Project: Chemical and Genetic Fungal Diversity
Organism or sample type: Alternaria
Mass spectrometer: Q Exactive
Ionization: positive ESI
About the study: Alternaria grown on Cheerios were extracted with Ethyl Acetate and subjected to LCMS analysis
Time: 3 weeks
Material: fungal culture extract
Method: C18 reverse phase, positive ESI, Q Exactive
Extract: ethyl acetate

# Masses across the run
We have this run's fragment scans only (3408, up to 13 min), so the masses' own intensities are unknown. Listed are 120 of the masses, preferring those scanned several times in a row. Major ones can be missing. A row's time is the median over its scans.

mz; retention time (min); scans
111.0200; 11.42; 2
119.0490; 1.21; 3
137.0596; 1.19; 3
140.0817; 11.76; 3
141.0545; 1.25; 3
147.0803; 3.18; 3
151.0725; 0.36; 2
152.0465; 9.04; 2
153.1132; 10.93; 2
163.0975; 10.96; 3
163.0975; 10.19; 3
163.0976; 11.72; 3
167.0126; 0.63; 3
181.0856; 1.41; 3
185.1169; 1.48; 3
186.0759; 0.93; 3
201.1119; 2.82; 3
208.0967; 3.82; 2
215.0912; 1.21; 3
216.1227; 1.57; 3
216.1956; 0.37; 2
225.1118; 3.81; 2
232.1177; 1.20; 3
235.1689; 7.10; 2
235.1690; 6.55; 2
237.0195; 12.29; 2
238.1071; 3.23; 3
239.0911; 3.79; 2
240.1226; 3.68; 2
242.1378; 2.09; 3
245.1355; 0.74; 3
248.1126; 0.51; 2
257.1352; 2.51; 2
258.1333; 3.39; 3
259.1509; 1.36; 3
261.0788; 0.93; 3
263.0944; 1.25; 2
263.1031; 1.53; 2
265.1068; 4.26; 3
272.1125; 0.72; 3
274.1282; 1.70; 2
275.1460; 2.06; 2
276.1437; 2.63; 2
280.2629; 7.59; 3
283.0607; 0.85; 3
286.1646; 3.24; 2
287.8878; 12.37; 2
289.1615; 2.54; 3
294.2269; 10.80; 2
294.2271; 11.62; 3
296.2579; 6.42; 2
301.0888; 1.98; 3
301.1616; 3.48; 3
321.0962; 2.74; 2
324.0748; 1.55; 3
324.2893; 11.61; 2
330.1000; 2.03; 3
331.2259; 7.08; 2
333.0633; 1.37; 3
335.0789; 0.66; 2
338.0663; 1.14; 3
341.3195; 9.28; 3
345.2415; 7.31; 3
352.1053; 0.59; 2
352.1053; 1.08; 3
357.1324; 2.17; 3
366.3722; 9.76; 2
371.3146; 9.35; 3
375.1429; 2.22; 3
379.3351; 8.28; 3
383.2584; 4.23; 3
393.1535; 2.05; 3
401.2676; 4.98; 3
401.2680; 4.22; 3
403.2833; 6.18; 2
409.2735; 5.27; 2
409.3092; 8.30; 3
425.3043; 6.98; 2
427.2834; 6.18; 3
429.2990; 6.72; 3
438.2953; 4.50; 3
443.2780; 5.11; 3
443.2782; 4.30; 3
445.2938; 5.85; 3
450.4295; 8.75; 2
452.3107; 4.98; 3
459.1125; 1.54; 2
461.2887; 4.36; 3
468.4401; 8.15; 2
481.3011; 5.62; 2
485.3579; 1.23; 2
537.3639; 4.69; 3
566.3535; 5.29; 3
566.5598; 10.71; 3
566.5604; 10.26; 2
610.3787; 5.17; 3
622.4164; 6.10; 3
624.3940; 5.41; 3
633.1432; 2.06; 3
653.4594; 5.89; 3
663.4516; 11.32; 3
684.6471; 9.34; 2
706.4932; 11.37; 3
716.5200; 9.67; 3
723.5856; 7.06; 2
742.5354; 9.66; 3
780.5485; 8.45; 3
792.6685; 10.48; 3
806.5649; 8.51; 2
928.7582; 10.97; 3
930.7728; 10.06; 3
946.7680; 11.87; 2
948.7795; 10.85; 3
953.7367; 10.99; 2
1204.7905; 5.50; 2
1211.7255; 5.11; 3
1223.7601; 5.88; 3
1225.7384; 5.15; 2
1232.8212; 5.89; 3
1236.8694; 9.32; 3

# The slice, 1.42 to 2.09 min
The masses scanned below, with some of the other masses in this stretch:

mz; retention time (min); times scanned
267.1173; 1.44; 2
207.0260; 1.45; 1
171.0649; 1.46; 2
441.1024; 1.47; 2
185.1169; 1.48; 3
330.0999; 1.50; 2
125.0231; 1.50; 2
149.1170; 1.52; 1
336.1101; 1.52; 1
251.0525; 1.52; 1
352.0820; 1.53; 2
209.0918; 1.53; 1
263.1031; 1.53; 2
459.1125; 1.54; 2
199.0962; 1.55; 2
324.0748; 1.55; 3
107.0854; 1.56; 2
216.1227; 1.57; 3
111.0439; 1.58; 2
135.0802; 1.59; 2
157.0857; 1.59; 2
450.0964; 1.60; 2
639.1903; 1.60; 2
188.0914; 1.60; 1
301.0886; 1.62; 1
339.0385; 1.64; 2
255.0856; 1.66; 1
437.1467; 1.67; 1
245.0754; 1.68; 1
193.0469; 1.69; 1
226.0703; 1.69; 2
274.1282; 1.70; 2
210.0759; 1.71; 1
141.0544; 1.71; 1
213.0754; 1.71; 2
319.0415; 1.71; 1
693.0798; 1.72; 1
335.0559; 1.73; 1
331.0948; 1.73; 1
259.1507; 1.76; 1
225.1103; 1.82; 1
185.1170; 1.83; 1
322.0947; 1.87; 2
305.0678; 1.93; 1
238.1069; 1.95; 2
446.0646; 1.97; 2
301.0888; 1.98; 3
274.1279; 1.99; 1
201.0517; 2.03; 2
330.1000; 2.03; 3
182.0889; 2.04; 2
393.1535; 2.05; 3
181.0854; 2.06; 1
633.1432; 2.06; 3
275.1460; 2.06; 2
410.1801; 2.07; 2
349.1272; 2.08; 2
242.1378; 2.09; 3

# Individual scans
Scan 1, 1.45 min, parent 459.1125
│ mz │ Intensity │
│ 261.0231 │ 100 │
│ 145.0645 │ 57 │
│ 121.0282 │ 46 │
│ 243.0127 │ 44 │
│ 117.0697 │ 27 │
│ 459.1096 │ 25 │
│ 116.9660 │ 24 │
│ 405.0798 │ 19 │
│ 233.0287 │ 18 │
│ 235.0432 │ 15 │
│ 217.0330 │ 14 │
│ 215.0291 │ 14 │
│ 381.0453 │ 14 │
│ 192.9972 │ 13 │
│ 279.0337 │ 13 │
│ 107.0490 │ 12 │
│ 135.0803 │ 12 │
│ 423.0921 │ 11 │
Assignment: Reads as calcium adduct ion (CaC14H26N3O10Na+). Confidence 0.61.

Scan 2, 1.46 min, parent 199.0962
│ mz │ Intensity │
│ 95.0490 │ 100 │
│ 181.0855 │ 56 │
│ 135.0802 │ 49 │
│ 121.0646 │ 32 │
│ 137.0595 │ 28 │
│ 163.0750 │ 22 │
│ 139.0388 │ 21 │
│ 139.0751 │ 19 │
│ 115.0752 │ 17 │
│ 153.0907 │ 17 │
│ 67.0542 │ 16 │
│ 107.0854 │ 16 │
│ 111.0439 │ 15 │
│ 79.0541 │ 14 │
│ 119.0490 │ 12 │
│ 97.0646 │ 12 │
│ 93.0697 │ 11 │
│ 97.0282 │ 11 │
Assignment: C10H15O4+; most likely C10H14O4 as [M+H]+. No structure assigned. Confidence 0.95.
Peak assignments:
67.0542 C5H7+
79.0541 C6H7+
93.0697 C7H9+
95.0490 C6H7O+
97.0282 C5H5O2+
97.0646 C6H9O+
107.0854 C8H11+ (C2H4O4 lost)
111.0439 C6H7O2+ (C4H8O2 lost)
115.0752 C6H11O2+ (C4H4O2 lost)
119.0490 C8H7O+
121.0646 C8H9O+ (C2H6O3 lost)
135.0802 C9H11O+ (CH2O2 + H2O lost)
137.0595 C8H9O2+ (C2H6O2 lost)
139.0388 C7H7O3+ (C3H8O lost)
139.0751 C8H11O2+ (C2H4O2 lost)
153.0907 C9H13O2+ (CH2O2 lost)
163.0750 C10H11O2+ (2 H2O lost)
181.0855 C10H13O3+ (H2O lost)

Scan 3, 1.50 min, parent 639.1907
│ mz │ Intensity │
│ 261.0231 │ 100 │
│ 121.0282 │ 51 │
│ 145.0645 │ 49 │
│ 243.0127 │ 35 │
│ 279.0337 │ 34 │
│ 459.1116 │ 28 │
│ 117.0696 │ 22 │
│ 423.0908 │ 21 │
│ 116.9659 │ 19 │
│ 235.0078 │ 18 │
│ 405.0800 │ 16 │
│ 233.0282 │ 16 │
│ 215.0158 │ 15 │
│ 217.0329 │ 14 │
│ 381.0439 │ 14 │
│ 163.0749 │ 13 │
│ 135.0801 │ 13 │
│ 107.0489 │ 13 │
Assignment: By mass alone: 135.0801 C9H11O+, 117.0696 C9H9+, 107.0489 C7H7O+.

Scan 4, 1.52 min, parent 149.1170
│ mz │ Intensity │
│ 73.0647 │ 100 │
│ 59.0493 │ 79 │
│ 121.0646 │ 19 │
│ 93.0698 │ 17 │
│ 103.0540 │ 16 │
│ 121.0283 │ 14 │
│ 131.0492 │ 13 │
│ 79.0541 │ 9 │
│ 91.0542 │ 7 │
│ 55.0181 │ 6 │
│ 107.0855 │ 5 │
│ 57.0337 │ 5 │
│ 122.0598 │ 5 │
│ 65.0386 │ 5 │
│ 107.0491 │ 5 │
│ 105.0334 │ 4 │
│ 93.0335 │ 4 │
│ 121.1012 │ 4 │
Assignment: C7H17O3+; most likely C7H16O3 as [M+H]+. No structure assigned. Confidence 0.93.
Peak assignments:
55.0181 C3H3O+
57.0337 C3H5O+
59.0493 C3H7O+ (C4H10O2 lost)
65.0386 C5H5+
73.0647 C4H9O+ (C3H8O2 lost)
79.0541 C6H7+

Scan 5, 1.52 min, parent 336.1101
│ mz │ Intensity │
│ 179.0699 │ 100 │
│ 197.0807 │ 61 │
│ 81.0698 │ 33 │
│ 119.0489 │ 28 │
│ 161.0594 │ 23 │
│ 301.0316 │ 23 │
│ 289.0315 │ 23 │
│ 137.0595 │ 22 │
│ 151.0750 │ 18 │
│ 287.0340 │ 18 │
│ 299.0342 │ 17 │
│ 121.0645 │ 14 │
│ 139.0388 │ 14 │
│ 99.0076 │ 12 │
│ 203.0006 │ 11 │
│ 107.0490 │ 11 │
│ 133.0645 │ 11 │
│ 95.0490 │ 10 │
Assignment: C13H22NO7S+; most likely C13H18O7S as [M+NH4]+. No structure assigned. Confidence 0.96.
Peak assignments:
81.0698 C6H9+
95.0490 C6H7O+
99.0076 C4H3O3+
107.0490 C7H7O+
119.0489 C8H7O+
121.0645 C8H9O+
133.0645 C9H9O+
137.0595 C8H9O2+
139.0388 C7H7O3+
151.0750 C9H11O2+
161.0594 C10H9O2+
179.0699 C10H11O3+
197.0807 C10H13O4+
203.0006 C7H7O5S+

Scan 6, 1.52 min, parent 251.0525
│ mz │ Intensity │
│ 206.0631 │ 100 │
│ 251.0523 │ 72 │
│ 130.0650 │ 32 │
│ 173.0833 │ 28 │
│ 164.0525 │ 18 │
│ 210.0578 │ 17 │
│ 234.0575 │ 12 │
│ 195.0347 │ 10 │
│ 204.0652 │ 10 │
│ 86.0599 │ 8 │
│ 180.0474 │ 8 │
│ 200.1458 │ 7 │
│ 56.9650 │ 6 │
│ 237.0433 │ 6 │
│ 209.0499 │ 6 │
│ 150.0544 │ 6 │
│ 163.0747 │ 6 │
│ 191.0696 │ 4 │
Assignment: By mass alone: 130.0650 C9H8N+, 86.0599 C4H8NO+. Commonly read as 130.0650 (indole methylene), though other structures fit.

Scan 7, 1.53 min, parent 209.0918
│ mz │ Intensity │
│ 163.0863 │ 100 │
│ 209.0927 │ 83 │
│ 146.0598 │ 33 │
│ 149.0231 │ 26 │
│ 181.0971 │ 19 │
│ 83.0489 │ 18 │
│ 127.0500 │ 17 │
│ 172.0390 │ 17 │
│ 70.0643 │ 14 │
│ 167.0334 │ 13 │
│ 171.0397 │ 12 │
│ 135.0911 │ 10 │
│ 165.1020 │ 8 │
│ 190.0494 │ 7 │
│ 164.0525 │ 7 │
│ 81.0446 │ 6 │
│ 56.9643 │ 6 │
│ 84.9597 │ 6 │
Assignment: C10H13N2O3+; most likely C10H12N2O3 as [M+H]+. No structure assigned. Confidence 0.74.
Peak assignments:
70.0643 C4H8N+
81.0446 C4H5N2+
83.0489 C5H7O+
127.0500 C5H7N2O2+ (C5H6O lost)
135.0911 C8H11N2+ (C2H2O3 lost)
146.0598 C9H8NO+ (CH5NO2 lost)
149.0231 C8H5O3+ (C2H8N2 lost)
163.0863 C9H11N2O+ (CH2O2 lost)
165.1020 C9H13N2O+ (CO2 lost)
181.0971 C9H13N2O2+ (CO lost)
209.0927 C10H13N2O3+ precursor

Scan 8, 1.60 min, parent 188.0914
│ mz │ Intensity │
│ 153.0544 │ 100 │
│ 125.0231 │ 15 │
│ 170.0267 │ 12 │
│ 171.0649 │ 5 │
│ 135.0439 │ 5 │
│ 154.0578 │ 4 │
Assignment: C8H14NO4+; most likely C8H10O4 as [M+NH4]+. No structure assigned. Confidence 0.99.
Peak assignments:
125.0231 C6H5O3+
135.0439 C8H7O2+ (2 H2O + NH3 lost)
153.0544 C8H9O3+ (H2O + NH3 lost)
171.0649 C8H11O4+ (NH3 lost)

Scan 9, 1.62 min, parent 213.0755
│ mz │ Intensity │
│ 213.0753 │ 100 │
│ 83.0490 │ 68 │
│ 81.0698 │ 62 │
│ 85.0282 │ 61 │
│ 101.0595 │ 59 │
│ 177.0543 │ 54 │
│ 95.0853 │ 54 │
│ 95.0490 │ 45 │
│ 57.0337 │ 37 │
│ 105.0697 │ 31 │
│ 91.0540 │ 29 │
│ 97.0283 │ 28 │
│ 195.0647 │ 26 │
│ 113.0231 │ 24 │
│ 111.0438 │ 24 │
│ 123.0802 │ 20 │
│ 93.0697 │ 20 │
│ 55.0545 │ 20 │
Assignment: Ion formula C10H13O5+; adduct and structure open. Confidence 0.93.
Peak assignments:
55.0545 C4H7+
57.0337 C3H5O+
81.0698 C6H9+
83.0490 C5H7O+
85.0282 C4H5O2+
91.0540 C7H7+
93.0697 C7H9+
95.0490 C6H7O+
95.0853 C7H11+
97.0283 C5H5O2+
101.0595 C5H9O2+
105.0697 C8H9+
111.0438 C6H7O2+
113.0231 C5H5O3+
123.0802 C8H11O+ (C2H2O4 lost)
177.0543 C10H9O3+ (2 H2O lost)
195.0647 C10H11O4+ (H2O lost)
213.0753 C10H13O5+ precursor

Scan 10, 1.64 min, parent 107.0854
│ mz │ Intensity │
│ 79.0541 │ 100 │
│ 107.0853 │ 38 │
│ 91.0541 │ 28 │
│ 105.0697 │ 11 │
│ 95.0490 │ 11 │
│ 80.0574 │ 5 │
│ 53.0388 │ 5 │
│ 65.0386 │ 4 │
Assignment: Ion formula C8H11+; adduct and structure open. Confidence 1.00.
Peak assignments:
53.0388 C4H5+ (C4H6 lost)
65.0386 C5H5+ (C3H6 lost)
79.0541 C6H7+ (C2H4 lost)
91.0541 C7H7+ (CH4 lost)
107.0853 C8H11+ precursor

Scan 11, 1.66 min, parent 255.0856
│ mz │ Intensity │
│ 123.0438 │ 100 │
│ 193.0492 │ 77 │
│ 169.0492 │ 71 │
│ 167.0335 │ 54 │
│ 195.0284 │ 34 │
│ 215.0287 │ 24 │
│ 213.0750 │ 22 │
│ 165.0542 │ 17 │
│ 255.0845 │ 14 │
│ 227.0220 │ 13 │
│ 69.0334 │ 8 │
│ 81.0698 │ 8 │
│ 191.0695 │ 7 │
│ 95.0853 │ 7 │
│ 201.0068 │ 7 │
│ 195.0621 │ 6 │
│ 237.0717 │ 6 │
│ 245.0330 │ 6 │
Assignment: C12H15O6+; most likely C12H14O6 as [M+H]+. No structure assigned. Confidence 0.96.
Peak assignments:
69.0334 C4H5O+
81.0698 C6H9+
95.0853 C7H11+
123.0438 C7H7O2+
165.0542 C9H9O3+ (C3H6O3 lost)
167.0335 C8H7O4+ (C4H8O2 lost)
169.0492 C8H9O4+ (C4H6O2 lost)
191.0695 C11H11O3+ (CH2O2 + H2O lost)
193.0492 C10H9O4+ (C2H6O2 lost)
195.0284 C9H7O5+ (C3H8O lost)
213.0750 C10H13O5+ (C2H2O lost)
255.0845 C12H15O6+ precursor

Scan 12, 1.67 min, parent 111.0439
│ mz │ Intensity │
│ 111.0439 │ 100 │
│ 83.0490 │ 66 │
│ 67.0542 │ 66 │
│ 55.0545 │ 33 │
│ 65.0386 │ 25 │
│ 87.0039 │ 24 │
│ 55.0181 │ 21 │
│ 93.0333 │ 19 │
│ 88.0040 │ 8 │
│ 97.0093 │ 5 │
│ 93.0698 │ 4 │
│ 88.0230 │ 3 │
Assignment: Ion formula C6H7O2+; adduct and structure open. Confidence 1.00.
Peak assignments:
55.0181 C3H3O+ (C3H4O lost)
55.0545 C4H7+ (C2O2 lost)
65.0386 C5H5+ (CH2O2 lost)
67.0542 C5H7+ (CO2 lost)
83.0490 C5H7O+ (CO lost)
93.0333 C6H5O+ (H2O lost)
111.0439 C6H7O2+ precursor

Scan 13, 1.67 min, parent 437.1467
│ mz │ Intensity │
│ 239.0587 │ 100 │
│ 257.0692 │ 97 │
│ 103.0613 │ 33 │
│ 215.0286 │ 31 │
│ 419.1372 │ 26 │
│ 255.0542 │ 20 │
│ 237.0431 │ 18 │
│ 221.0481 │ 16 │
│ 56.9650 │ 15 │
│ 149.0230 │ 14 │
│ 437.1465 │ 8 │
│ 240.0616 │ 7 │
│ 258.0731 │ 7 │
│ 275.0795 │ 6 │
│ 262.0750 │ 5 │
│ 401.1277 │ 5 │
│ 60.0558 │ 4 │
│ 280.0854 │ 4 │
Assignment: Best formula C17H18F2N8O4 as [M+H]+; not identified further.
Peak assignments:
149.0230 C8H5O3+
221.0481 C6H7F2N4O3+
262.0750 C8H10F2N5O3+
275.0795 C10H8FN8O+
280.0854 C8H12F2N5O4+
401.1277 C17H15F2N8O2+ (2 H2O lost)
419.1372 C17H17F2N8O3+ (H2O lost)
437.1465 C17H19F2N8O4+ precursor

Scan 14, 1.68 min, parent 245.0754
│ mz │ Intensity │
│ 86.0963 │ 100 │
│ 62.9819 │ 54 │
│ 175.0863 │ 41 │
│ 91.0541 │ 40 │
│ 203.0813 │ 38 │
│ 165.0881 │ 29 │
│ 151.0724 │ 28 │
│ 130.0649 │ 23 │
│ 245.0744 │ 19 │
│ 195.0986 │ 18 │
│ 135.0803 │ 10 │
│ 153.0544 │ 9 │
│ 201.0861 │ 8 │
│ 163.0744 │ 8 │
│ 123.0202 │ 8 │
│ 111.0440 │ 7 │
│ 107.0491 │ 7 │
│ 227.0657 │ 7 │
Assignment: By mass alone: 130.0649 C9H8N+, 111.0440 C6H7O2+, 107.0491 C7H7O+, 91.0541 C7H7+, 86.0963 C5H12N+. Commonly read as 130.0649 (indole methylene), 91.0541 (benzyl or tropylium), 86.0963 (leucine or isoleucine immonium), though other structures fit.

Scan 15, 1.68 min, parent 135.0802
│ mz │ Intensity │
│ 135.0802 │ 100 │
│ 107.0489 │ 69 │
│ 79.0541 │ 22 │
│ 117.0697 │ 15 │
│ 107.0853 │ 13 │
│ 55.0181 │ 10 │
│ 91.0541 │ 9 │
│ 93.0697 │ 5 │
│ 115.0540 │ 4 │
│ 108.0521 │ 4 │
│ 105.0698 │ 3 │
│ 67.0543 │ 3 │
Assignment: Ion formula C9H11O+; adduct and structure open. Confidence 1.00.
Peak assignments:
55.0181 C3H3O+ (C6H8 lost)
67.0543 C5H7+ (C4H4O lost)
79.0541 C6H7+ (C3H4O lost)
91.0541 C7H7+ (C2H4O lost)
93.0697 C7H9+ (C2H2O lost)
105.0698 C8H9+ (CH2O lost)
107.0489 C7H7O+ (C2H4 lost)
107.0853 C8H11+ (CO lost)
117.0697 C9H9+ (H2O lost)
135.0802 C9H11O+ precursor

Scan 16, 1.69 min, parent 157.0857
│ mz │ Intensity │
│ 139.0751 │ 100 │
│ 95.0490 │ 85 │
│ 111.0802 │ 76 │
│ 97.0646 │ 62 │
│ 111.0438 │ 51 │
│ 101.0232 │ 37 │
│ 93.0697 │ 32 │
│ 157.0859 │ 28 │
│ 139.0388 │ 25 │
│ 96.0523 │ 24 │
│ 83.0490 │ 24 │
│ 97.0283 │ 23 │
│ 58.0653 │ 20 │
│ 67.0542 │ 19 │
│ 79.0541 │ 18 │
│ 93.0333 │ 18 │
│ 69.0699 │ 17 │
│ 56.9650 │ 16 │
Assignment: Formula only (level 4): ion C8H13O3+; adduct uncertain.
Peak assignments:
67.0542 C5H7+ (C3H6O3 lost)
69.0699 C5H9+ (C3H4O3 lost)
79.0541 C6H7+ (C2H6O3 lost)
83.0490 C5H7O+ (C3H6O2 lost)
93.0333 C6H5O+
93.0697 C7H9+ (CH2O2 + H2O lost)
95.0490 C6H7O+ (C2H6O2 lost)
97.0283 C5H5O2+ (C3H8O lost)
97.0646 C6H9O+ (C2H4O2 lost)
101.0232 C4H5O3+ (C4H8 lost)
111.0438 C6H7O2+ (C2H6O lost)
111.0802 C7H11O+ (CH2O2 lost)
139.0751 C8H11O2+ (H2O lost)
157.0859 C8H13O3+ precursor

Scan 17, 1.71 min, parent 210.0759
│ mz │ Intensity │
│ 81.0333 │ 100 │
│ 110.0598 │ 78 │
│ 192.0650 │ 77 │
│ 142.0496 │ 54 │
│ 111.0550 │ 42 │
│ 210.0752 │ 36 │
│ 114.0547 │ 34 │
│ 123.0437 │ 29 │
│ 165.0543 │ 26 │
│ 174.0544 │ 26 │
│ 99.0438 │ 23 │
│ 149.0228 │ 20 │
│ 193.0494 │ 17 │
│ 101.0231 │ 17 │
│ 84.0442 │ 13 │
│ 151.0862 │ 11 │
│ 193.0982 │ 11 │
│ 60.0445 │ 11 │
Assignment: C10H12NO4+; most likely C10H11NO4 as [M+H]+. No structure assigned. Confidence 0.84.
Peak assignments:
60.0445 C2H6NO+
81.0333 C5H5O+
84.0442 C4H6NO+
99.0438 C5H7O2+
101.0231 C4H5O3+
110.0598 C6H8NO+
114.0547 C5H8NO2+ (C5H4O2 lost)
123.0437 C7H7O2+ (C3H5NO2 lost)
142.0496 C6H8NO3+ (C4H4O lost)
149.0228 C8H5O3+ (C2H7NO lost)
165.0543 C9H9O3+ (CH3NO lost)
174.0544 C10H8NO2+ (2 H2O lost)
192.0650 C10H10NO3+ (H2O lost)
193.0494 C10H9O4+ (NH3 lost)
210.0752 C10H12NO4+ precursor
Chance of each structure for C10H11NO4 [M+H]+:
1-(2-furylmethyl)-5-oxopyrrolidine-3-carboxylic acid, O=C(O)C1CC(=O)N(Cc2ccco2)C1: 48%
CN1CC23C=CC(O2)C(C(=O)O)C3C1=O: 5%
something else: 47%

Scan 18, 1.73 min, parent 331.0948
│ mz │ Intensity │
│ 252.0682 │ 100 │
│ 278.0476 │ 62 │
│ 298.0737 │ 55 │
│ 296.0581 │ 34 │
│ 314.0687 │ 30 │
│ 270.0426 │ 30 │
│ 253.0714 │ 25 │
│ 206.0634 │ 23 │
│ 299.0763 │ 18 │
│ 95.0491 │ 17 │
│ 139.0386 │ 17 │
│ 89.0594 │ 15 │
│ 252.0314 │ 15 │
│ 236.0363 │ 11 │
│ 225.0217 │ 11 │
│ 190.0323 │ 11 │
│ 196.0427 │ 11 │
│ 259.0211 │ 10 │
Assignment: Best ion formula, uncertain: C13H19N2O6S+. Confidence 0.60.
Peak assignments:
89.0594 C4H9O2+
95.0491 C6H7O+
139.0386 C7H7O3+
190.0323 C10H8NOS+
196.0427 C9H10NO2S+
206.0634 C11H12NOS+
225.0217 C10H9O4S+
236.0363 C11H10NO3S+
252.0314 C11H10NO4S+
252.0682 C12H14NO3S+ (CH5NO3 lost)
270.0426 C11H12NO5S+ (C2H7NO lost)
278.0476 C13H12NO4S+ (2 H2O + NH3 lost)
296.0581 C13H14NO5S+ (H2O + NH3 lost)
314.0687 C13H16NO6S+ (NH3 lost)

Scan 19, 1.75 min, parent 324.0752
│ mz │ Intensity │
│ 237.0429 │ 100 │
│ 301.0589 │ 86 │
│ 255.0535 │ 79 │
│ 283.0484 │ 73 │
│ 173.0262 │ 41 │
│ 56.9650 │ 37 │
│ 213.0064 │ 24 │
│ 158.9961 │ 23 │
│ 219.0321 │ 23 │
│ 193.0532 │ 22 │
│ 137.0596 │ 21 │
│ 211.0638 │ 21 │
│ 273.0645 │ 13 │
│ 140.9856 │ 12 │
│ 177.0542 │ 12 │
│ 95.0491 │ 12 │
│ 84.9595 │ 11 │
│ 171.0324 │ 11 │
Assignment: Likely metal adduct ion. Confidence 0.71.

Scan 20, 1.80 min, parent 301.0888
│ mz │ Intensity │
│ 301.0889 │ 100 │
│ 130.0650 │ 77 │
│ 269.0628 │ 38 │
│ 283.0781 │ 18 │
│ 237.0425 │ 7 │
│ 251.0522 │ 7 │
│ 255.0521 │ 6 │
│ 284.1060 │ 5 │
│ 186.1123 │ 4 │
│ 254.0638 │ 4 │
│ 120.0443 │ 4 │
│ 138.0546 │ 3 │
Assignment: Likely metal adduct ion. Confidence 0.55.

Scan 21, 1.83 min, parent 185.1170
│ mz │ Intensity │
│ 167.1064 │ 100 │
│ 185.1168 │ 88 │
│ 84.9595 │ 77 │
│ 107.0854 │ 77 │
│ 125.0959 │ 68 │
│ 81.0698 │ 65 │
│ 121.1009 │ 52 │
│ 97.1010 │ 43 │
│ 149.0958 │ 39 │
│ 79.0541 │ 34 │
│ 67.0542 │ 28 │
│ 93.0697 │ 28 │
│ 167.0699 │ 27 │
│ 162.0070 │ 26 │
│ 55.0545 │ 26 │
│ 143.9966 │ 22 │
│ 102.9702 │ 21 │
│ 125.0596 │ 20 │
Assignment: Losses from the precursor: H2O to 167.1064, 2 H2O to 149.0958, C2H4O2 to 125.0959, CH2O2 + H2O to 121.1009. By mass alone: 125.0959 C8H13O+, 125.0596 C7H9O2+, 121.1009 C9H13+, 107.0854 C8H11+, 97.1010 C7H13+, 93.0697 C7H9+, 81.0698 C6H9+, 79.0541 C6H7+, 67.0542 C5H7+, 55.0545 C4H7+.

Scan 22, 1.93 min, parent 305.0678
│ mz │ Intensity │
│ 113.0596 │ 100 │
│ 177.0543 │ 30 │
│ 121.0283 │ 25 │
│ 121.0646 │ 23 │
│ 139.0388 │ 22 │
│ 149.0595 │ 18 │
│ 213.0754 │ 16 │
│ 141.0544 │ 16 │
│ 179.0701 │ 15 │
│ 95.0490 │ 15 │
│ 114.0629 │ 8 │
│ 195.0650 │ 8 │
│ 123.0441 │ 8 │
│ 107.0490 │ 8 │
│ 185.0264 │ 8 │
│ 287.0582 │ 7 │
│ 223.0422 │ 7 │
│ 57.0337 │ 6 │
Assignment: Best ion formula, uncertain: C12H17O7S+. Another ion of the same compound would help confirm this. Confidence 0.58.
Peak assignments:
57.0337 C3H5O+
95.0490 C6H7O+
107.0490 C7H7O+
113.0596 C6H9O2+
121.0283 C7H5O2+
121.0646 C8H9O+
123.0441 C7H7O2+
139.0388 C7H7O3+
141.0544 C7H9O3+
149.0595 C9H9O2+
177.0543 C10H9O3+
179.0701 C10H11O3+
185.0264 C8H9O3S+
195.0650 C10H11O4+
213.0754 C10H13O5+ (C2H4O2S lost)
223.0422 C11H11O3S+
287.0582 C12H15O6S+ (H2O lost)

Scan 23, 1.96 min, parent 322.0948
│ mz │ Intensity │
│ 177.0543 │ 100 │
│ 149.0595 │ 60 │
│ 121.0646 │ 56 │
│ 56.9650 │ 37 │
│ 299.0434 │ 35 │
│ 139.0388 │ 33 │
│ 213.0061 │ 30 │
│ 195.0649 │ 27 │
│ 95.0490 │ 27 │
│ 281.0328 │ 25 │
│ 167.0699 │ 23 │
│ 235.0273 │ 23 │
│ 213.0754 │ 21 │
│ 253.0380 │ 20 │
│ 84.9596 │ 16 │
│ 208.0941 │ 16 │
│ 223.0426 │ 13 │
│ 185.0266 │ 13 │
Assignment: C12H20NO7S+; most likely C12H16O7S as [M+NH4]+. No structure assigned. Confidence 0.88.
Peak assignments:
95.0490 C6H7O+
121.0646 C8H9O+
139.0388 C7H7O3+
149.0595 C9H9O2+
167.0699 C9H11O3+
177.0543 C10H9O3+
185.0266 C8H9O3S+
195.0649 C10H11O4+
213.0061 C5H9O7S+
213.0754 C10H13O5+
223.0426 C11H11O3S+
235.0273 C8H11O6S+ (C4H9NO lost)
253.0380 C8H13O7S+ (C4H7N lost)

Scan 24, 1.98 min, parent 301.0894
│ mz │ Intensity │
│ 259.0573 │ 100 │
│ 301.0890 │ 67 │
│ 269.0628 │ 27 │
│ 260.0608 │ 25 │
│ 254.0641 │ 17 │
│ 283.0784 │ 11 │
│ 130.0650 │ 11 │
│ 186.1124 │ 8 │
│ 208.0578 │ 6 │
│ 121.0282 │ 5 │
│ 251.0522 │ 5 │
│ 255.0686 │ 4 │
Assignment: Losses from the precursor: H2O to 283.0784, CH4O to 269.0628.

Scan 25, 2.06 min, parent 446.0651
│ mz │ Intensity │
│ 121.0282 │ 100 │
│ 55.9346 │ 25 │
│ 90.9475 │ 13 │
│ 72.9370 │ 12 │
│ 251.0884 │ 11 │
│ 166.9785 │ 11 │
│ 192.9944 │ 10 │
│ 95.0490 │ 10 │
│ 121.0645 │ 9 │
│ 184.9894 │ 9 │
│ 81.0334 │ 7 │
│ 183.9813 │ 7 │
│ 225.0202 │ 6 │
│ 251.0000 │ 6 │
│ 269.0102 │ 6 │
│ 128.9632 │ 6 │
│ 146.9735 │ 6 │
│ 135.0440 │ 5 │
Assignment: By mass alone: 121.0645 C8H9O+, 95.0490 C6H7O+, 81.0334 C5H5O+.

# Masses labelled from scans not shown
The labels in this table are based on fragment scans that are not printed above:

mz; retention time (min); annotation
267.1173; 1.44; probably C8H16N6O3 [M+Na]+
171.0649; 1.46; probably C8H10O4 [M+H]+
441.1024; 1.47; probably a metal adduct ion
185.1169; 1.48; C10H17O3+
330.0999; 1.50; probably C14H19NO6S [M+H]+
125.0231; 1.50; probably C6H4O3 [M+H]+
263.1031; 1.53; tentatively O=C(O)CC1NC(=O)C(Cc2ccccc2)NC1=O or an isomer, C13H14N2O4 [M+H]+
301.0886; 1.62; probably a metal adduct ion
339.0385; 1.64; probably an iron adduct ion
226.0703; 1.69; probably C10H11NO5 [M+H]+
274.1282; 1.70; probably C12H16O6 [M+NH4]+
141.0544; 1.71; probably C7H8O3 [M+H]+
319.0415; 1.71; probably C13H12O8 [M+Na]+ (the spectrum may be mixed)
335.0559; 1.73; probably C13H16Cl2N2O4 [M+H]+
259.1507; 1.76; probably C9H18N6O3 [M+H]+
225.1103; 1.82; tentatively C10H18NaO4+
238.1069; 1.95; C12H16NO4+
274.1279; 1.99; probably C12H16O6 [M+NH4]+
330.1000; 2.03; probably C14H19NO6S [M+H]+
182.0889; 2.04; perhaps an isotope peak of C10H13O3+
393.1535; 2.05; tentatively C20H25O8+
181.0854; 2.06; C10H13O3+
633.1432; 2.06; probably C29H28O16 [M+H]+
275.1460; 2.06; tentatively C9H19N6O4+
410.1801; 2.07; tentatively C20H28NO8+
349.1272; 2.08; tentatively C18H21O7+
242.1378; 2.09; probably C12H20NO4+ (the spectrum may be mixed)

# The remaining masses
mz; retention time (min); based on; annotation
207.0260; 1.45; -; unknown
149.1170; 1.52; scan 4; probably C7H16O3 [M+H]+
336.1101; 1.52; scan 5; probably C13H18O7S [M+NH4]+
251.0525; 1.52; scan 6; unknown
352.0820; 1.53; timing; probably [M+Na]+ of the molecule that gives 330.0999 (C14H19NO6S)
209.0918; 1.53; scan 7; probably C10H12N2O3 [M+H]+
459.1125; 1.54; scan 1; probably a calcium adduct ion
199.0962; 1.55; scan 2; probably C10H14O4 [M+H]+
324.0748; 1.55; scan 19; probably a metal adduct ion
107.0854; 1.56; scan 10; C8H11+
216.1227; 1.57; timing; probably [M+NH4]+ of the molecule that gives 199.0962 (C10H14O4)
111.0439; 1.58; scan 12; C6H7O2+
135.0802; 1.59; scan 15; C9H11O+
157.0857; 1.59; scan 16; C8H13O3+
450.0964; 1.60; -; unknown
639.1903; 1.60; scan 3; unknown
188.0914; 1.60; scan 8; probably C8H10O4 [M+NH4]+
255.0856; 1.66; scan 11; probably C12H14O6 [M+H]+
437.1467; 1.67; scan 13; probably C17H18F2N8O4 [M+H]+
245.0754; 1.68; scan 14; unknown
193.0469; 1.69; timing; probably [M+Na]+ of the molecule that gives 188.0914 (C8H10O4)
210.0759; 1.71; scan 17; probably C10H11NO4 [M+H]+
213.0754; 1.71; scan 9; C10H13O5+
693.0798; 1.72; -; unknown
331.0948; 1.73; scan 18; tentatively C13H19N2O6S+
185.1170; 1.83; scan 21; unknown
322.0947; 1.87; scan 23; probably C12H16O7S [M+NH4]+
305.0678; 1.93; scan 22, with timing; probably [M+H]+ of the molecule that gives 322.0947 (C12H16O7S)
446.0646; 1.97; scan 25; unknown
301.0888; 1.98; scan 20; probably a metal adduct ion
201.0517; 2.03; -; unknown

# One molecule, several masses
- At 1.50 min, 2 masses probably come from one molecule, C14H19NO6S: 330.0999 [M+H]+ and 352.0820 [M+Na]+.
- At 1.55 min, 2 masses probably come from one molecule, C10H14O4: 199.0962 [M+H]+ and 216.1227 [M+NH4]+.
- At 1.60 min, 2 masses probably come from one molecule, C8H10O4: 188.0914 [M+NH4]+ and 193.0469 [M+Na]+.
- At 1.87 min, 2 masses probably come from one molecule, C12H16O7S: 322.0947 [M+NH4]+ and 305.0678 [M+H]+.